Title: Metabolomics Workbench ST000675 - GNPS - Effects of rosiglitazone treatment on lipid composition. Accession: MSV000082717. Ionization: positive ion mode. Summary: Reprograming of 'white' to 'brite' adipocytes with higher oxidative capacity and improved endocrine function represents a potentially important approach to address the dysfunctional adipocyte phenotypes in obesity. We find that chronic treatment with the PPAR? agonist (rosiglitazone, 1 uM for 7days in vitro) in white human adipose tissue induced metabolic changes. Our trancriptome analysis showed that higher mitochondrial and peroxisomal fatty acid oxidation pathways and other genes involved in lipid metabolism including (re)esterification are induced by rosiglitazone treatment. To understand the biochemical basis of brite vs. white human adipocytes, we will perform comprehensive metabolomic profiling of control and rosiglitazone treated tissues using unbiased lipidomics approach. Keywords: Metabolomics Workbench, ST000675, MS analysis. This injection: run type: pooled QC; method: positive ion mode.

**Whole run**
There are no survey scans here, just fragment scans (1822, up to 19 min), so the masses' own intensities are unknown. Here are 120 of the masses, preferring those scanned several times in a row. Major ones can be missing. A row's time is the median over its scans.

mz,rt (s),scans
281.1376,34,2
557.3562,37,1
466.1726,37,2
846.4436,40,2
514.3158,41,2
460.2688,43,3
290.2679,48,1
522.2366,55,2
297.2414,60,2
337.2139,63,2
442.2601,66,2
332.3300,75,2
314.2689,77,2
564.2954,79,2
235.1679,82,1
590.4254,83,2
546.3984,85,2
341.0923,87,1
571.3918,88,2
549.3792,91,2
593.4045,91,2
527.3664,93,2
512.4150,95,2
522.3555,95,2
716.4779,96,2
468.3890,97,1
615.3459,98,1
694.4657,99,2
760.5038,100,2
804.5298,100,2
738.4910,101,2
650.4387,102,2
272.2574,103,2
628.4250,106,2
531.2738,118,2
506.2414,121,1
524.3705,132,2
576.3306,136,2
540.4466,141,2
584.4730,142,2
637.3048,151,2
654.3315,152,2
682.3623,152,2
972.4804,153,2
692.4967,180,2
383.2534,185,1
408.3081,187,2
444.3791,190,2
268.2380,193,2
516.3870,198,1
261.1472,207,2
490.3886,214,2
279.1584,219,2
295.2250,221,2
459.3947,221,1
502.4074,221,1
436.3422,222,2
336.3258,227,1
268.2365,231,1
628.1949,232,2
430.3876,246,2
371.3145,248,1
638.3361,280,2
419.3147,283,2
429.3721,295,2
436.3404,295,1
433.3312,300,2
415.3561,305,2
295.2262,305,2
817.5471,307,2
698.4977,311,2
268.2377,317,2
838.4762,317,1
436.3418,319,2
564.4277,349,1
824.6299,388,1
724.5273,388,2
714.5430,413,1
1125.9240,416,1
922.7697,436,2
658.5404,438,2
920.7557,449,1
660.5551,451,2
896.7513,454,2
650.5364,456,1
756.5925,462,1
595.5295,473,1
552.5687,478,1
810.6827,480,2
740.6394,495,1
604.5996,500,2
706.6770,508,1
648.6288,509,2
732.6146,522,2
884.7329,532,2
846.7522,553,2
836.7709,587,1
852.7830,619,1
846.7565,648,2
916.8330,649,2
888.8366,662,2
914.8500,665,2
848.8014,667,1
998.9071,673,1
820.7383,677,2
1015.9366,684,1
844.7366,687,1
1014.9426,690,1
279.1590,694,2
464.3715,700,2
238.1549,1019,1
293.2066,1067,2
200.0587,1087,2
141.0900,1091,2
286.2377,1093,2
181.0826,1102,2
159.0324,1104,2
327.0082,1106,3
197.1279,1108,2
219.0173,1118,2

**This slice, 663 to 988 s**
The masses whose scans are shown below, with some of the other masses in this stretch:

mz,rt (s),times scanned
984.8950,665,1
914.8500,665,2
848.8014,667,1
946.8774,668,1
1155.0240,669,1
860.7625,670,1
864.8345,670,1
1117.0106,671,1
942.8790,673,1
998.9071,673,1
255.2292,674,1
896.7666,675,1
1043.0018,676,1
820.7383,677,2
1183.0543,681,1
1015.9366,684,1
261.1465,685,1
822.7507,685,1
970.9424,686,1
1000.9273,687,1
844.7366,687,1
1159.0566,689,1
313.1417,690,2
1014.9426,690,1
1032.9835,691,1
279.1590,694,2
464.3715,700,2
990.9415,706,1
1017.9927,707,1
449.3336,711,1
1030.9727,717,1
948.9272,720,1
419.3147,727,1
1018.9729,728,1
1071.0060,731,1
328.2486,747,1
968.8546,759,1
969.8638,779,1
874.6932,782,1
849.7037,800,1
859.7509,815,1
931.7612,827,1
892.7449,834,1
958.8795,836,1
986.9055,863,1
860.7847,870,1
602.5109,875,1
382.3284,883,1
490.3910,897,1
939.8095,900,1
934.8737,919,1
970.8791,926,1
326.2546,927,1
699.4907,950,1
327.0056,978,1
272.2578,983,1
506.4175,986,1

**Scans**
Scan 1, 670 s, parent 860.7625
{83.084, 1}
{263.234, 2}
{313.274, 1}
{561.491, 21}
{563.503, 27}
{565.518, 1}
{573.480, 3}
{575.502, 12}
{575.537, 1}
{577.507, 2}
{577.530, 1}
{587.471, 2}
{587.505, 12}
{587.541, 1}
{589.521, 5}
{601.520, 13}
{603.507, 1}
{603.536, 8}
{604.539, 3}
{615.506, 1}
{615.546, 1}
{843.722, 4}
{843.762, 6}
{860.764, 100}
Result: Ion formula probably C54H102NO6+. A better scan would help confirm this.
Assigned peaks: 561.491 = C36H65O4+; 563.503 = C36H67O4+; 575.502 = C37H67O4+; 587.505 = C38H67O4+; 589.521 = C38H69O4+; 601.520 = C39H69O4+; 603.536 = C39H71O4+; 860.764 = precursor

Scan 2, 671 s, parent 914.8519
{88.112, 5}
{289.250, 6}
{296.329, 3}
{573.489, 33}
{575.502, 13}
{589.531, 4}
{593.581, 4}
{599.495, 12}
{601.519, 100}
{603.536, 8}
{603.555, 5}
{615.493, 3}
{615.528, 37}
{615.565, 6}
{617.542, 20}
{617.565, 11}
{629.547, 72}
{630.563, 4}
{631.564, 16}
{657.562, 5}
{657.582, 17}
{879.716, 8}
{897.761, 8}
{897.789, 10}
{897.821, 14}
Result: Ion formula probably C59H112NO5+.
Assigned peaks: 573.489 = C37H65O4+; 575.502 = C37H67O4+; 601.519 = C39H69O4+; 603.536 = C39H71O4+; 629.547 = C41H73O4+; 631.564 = C41H75O4+; 657.582 = C43H77O4+; 897.821 = C59H109O5+ (loss of NH3)

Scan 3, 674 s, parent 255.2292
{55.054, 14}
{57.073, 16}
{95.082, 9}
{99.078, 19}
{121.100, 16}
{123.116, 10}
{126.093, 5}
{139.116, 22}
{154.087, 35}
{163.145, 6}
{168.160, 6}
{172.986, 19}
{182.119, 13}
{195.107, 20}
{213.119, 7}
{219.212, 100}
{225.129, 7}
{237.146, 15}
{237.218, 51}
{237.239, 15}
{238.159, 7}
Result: Small ions: 55.054 C4H7+.

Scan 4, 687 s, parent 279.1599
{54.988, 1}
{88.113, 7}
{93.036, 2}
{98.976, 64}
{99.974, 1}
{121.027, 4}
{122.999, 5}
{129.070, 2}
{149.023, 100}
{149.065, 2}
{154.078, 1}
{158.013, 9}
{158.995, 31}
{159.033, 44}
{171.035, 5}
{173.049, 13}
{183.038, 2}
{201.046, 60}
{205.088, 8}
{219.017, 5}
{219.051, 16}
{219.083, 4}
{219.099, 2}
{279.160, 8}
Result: Likely calcium adduct ion: CaC10H27N2O4+.

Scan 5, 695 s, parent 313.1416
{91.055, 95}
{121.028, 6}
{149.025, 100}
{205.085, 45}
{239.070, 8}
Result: [M+H]+ of C19H20O4; probably Benzyl butyl phthalate, CCCCOC(=O)c1ccccc1C(=O)OCc1ccccc1 or a near isomer.
Assigned peaks: 91.055 = C7H7+; 121.028 = C7H5O2+; 149.025 = C8H5O3+; 205.085 = C12H13O3+; 239.070 = C15H11O3+ (loss of C4H10O)
Ranked candidates for C19H20O4 [M+H]+: Benzyl butyl phthalate, CCCCOC(=O)c1ccccc1C(=O)OCc1ccccc1 (0.45); none of these (0.55)

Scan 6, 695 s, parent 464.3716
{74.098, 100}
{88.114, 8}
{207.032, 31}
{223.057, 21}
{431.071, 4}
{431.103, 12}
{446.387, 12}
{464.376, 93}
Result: Ion formula probably C28H50NO4+. A better scan would help confirm this.

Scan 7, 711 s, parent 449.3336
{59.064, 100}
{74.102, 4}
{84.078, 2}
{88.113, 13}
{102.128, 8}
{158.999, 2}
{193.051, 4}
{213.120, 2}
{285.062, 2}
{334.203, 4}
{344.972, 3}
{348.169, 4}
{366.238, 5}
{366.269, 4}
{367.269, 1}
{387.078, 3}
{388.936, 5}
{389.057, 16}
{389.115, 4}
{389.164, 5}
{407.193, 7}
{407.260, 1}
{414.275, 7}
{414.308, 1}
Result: Small ions: 102.128 C6H16N+, 88.113 C5H14N+.

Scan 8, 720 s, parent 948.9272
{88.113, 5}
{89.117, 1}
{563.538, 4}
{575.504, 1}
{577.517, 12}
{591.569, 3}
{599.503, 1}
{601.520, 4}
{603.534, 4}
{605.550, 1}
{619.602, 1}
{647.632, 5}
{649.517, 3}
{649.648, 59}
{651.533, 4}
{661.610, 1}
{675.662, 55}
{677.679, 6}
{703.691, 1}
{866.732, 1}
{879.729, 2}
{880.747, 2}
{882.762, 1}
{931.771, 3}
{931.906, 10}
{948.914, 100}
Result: Ion formula probably C61H122NO5+.
Assigned peaks: 563.538 = C37H71O3+; 591.569 = C39H75O3+; 647.632 = C43H83O3+; 649.648 = C43H85O3+; 675.662 = C45H87O3+; 677.679 = C45H89O3+; 931.906 = C61H119O5+ (loss of NH3)

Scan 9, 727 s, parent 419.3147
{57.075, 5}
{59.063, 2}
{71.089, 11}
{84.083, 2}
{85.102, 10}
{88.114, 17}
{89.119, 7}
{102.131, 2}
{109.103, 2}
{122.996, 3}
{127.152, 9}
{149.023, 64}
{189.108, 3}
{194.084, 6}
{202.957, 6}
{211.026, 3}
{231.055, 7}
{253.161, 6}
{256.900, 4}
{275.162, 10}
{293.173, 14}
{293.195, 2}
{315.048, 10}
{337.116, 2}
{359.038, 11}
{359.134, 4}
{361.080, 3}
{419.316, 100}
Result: Ion C26H43O4+, likely [M+H]+ of C26H42O4; structure open. Class: Benzene and substituted derivatives.
Assigned peaks: 85.102 = C6H13+; 149.023 = C8H5O3+; 275.162 = C17H23O3+; 293.173 = C17H25O4+; 419.316 = precursor

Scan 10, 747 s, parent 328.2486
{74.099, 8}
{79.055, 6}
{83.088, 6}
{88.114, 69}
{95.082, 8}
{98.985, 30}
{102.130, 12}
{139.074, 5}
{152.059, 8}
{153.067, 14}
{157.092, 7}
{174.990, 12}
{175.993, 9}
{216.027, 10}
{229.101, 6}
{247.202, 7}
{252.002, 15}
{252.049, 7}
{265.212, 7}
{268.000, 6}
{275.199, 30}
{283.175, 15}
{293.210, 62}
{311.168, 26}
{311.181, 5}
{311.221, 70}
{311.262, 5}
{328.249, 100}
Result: Ion formula probably C18H34NO4+.
Assigned peaks: 79.055 = C6H7+; 275.199 = C18H27O2+ (loss of 2 H2O + NH3); 293.210 = C18H29O3+ (loss of H2O + NH3); 311.221 = C18H31O4+ (loss of NH3); 328.249 = precursor

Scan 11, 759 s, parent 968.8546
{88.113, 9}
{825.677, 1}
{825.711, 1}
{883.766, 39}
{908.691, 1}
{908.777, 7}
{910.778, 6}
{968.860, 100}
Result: Ion formula probably C62H112NO6+. The selected precursor is its M+2 isotope peak.

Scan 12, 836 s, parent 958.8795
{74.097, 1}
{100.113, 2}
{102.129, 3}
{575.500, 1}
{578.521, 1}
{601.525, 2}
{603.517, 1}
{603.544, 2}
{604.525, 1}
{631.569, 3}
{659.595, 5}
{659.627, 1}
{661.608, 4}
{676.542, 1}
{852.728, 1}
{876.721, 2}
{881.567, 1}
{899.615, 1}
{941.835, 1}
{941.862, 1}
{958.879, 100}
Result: The ion is C61H116NO6+. Class: Glycerolipids.
Assigned peaks: 575.500 = C37H67O4+; 631.569 = C41H75O4+; 659.595 = C43H79O4+; 941.862 = C61H113O6+ (loss of NH3); 958.879 = precursor

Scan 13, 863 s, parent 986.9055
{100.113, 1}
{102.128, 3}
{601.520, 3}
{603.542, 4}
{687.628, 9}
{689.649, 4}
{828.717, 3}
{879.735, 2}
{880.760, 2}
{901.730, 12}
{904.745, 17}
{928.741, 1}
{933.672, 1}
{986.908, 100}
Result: Precursor ion composition C63H120NO6+; no structure assigned.
Assigned peaks: 100.113 = C6H14N+; 102.128 = C6H16N+; 601.520 = C39H69O4+; 687.628 = C45H83O4+; 689.649 = C45H85O4+; 986.908 = precursor

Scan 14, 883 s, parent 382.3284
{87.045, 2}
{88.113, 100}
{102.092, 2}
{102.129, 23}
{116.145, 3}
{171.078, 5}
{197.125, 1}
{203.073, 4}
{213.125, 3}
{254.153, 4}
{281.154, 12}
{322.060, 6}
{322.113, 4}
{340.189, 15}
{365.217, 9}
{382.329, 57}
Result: Small ions: 102.129 C6H16N+, 88.113 C5H14N+. Ranked ion formulas (unconfirmed): C23H44NO3+ 0.18.

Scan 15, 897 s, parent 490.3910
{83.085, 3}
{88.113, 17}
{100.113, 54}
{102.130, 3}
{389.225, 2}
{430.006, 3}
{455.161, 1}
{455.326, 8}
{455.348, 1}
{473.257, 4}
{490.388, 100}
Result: Ion C30H52NO4+, likely [M+H]+ of C30H51NO4; structure open.
Assigned peaks: 83.085 = C6H11+; 88.113 = C5H14N+; 100.113 = C6H14N+; 490.388 = precursor

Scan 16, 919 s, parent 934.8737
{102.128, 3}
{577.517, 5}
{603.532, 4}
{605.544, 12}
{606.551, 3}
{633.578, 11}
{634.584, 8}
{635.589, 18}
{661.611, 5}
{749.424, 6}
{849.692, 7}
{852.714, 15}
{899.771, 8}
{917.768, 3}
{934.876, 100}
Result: The ion is C59H116NO6+.

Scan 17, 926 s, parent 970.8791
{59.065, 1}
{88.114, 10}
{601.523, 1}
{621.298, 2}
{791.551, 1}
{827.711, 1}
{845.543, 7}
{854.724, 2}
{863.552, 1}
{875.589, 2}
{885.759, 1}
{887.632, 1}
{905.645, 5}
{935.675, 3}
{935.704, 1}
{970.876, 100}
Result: Ion formula probably C62H116NO6+.

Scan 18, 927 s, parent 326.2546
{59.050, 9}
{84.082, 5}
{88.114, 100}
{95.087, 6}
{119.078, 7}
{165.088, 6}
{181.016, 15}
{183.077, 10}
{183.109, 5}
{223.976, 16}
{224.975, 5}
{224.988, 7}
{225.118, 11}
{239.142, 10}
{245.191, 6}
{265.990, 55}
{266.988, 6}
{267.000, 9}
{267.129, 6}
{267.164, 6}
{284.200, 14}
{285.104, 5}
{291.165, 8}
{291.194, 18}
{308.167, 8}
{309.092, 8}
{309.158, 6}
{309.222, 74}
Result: Small ions: 95.087 C7H11+, 59.050 C3H7O+.

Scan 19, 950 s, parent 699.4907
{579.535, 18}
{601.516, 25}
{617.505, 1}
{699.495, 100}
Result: Likely the lipid PA 34:0 (C37H73O8P, [M+Na]+).
Assigned peaks: 579.535 = C35H72NaO4+; 601.516 = C37H70NaO4+ (loss of H3PO4); 699.495 = precursor

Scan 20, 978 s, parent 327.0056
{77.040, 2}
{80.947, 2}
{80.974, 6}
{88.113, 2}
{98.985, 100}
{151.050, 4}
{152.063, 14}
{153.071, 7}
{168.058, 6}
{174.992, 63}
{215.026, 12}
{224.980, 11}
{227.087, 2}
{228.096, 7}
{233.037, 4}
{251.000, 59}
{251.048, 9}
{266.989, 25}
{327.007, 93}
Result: Ion formula probably C9H19Cl3O4P+.

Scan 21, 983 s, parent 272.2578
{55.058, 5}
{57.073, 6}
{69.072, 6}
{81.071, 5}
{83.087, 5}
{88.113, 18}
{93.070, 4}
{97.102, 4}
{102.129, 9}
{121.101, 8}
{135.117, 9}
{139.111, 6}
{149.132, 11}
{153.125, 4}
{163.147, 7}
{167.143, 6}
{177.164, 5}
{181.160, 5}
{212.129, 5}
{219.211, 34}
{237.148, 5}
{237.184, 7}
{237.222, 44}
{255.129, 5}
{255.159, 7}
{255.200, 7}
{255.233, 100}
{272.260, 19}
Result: The ion is C16H34NO2+.
Assigned peaks: 81.071 = C6H9+; 83.087 = C6H11+; 93.070 = C7H9+; 97.102 = C7H13+; 121.101 = C9H13+; 135.117 = C10H15+; 149.132 = C11H17+; 177.164 = C13H21+; 219.211 = C16H27+ (loss of 2 H2O + NH3); 237.222 = C16H29O+ (loss of H2O + NH3); 255.233 = C16H31O2+ (loss of NH3); 272.260 = precursor

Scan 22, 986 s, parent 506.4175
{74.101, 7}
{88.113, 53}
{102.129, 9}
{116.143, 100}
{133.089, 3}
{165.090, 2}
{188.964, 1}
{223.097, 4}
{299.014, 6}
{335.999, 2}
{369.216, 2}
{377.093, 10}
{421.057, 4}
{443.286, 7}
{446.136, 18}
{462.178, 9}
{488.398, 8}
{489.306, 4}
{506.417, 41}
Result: Small ions: 116.143 C7H18N+, 102.129 C6H16N+, 88.113 C5H14N+. Ranked ion formulas (unconfirmed): C31H56NO4+ 0.16.

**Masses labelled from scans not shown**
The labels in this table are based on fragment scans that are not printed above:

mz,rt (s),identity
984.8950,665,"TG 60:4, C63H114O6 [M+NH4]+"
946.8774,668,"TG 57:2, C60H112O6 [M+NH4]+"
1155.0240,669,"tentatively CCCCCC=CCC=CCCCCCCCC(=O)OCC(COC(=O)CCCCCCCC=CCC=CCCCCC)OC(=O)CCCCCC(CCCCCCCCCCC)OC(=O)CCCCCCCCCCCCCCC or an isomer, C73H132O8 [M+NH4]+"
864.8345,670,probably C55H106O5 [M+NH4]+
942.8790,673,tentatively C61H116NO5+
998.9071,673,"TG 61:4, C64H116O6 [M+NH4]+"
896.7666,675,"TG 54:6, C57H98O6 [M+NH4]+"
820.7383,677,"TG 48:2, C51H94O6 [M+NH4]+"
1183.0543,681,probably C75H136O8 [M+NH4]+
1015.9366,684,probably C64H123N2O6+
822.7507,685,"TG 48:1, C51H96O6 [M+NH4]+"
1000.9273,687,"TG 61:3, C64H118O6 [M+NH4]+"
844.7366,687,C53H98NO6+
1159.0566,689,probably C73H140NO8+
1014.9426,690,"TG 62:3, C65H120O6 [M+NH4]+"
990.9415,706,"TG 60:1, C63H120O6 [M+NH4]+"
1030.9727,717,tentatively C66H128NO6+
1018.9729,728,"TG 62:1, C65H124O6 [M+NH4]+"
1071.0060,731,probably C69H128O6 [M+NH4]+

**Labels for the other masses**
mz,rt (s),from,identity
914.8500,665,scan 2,tentatively C59H112NO5+
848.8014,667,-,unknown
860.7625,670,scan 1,tentatively C54H102NO6+
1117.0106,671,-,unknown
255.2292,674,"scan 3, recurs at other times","unknown (perhaps background, or a peak's tail)"
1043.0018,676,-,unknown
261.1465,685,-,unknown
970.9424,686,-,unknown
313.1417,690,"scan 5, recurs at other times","likely Benzyl butyl phthalate or an isomer, C19H20O4 [M+H]+, usually a lab contaminant (perhaps background, or a peak's tail)"
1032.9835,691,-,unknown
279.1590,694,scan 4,probably a calcium adduct ion
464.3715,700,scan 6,tentatively C28H50NO4+
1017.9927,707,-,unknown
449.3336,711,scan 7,unknown
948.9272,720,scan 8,tentatively C61H122NO5+
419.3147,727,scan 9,probably C26H42O4 [M+H]+
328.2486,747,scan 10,tentatively C18H34NO4+
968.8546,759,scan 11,perhaps an isotope peak of C62H112NO6+
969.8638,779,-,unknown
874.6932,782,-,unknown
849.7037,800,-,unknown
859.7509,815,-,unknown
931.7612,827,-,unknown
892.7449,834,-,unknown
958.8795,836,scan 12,C61H116NO6+
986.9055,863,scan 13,C63H120NO6+
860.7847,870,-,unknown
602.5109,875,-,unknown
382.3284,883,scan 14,unknown
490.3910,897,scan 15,probably C30H51NO4 [M+H]+
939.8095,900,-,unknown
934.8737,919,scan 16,probably C59H116NO6+
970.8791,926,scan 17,tentatively C62H116NO6+
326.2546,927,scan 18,unknown
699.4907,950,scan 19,"likely PA 34:0, C37H73O8P [M+Na]+"
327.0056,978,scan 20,tentatively C9H19Cl3O4P+
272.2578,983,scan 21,C16H34NO2+
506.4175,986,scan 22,unknown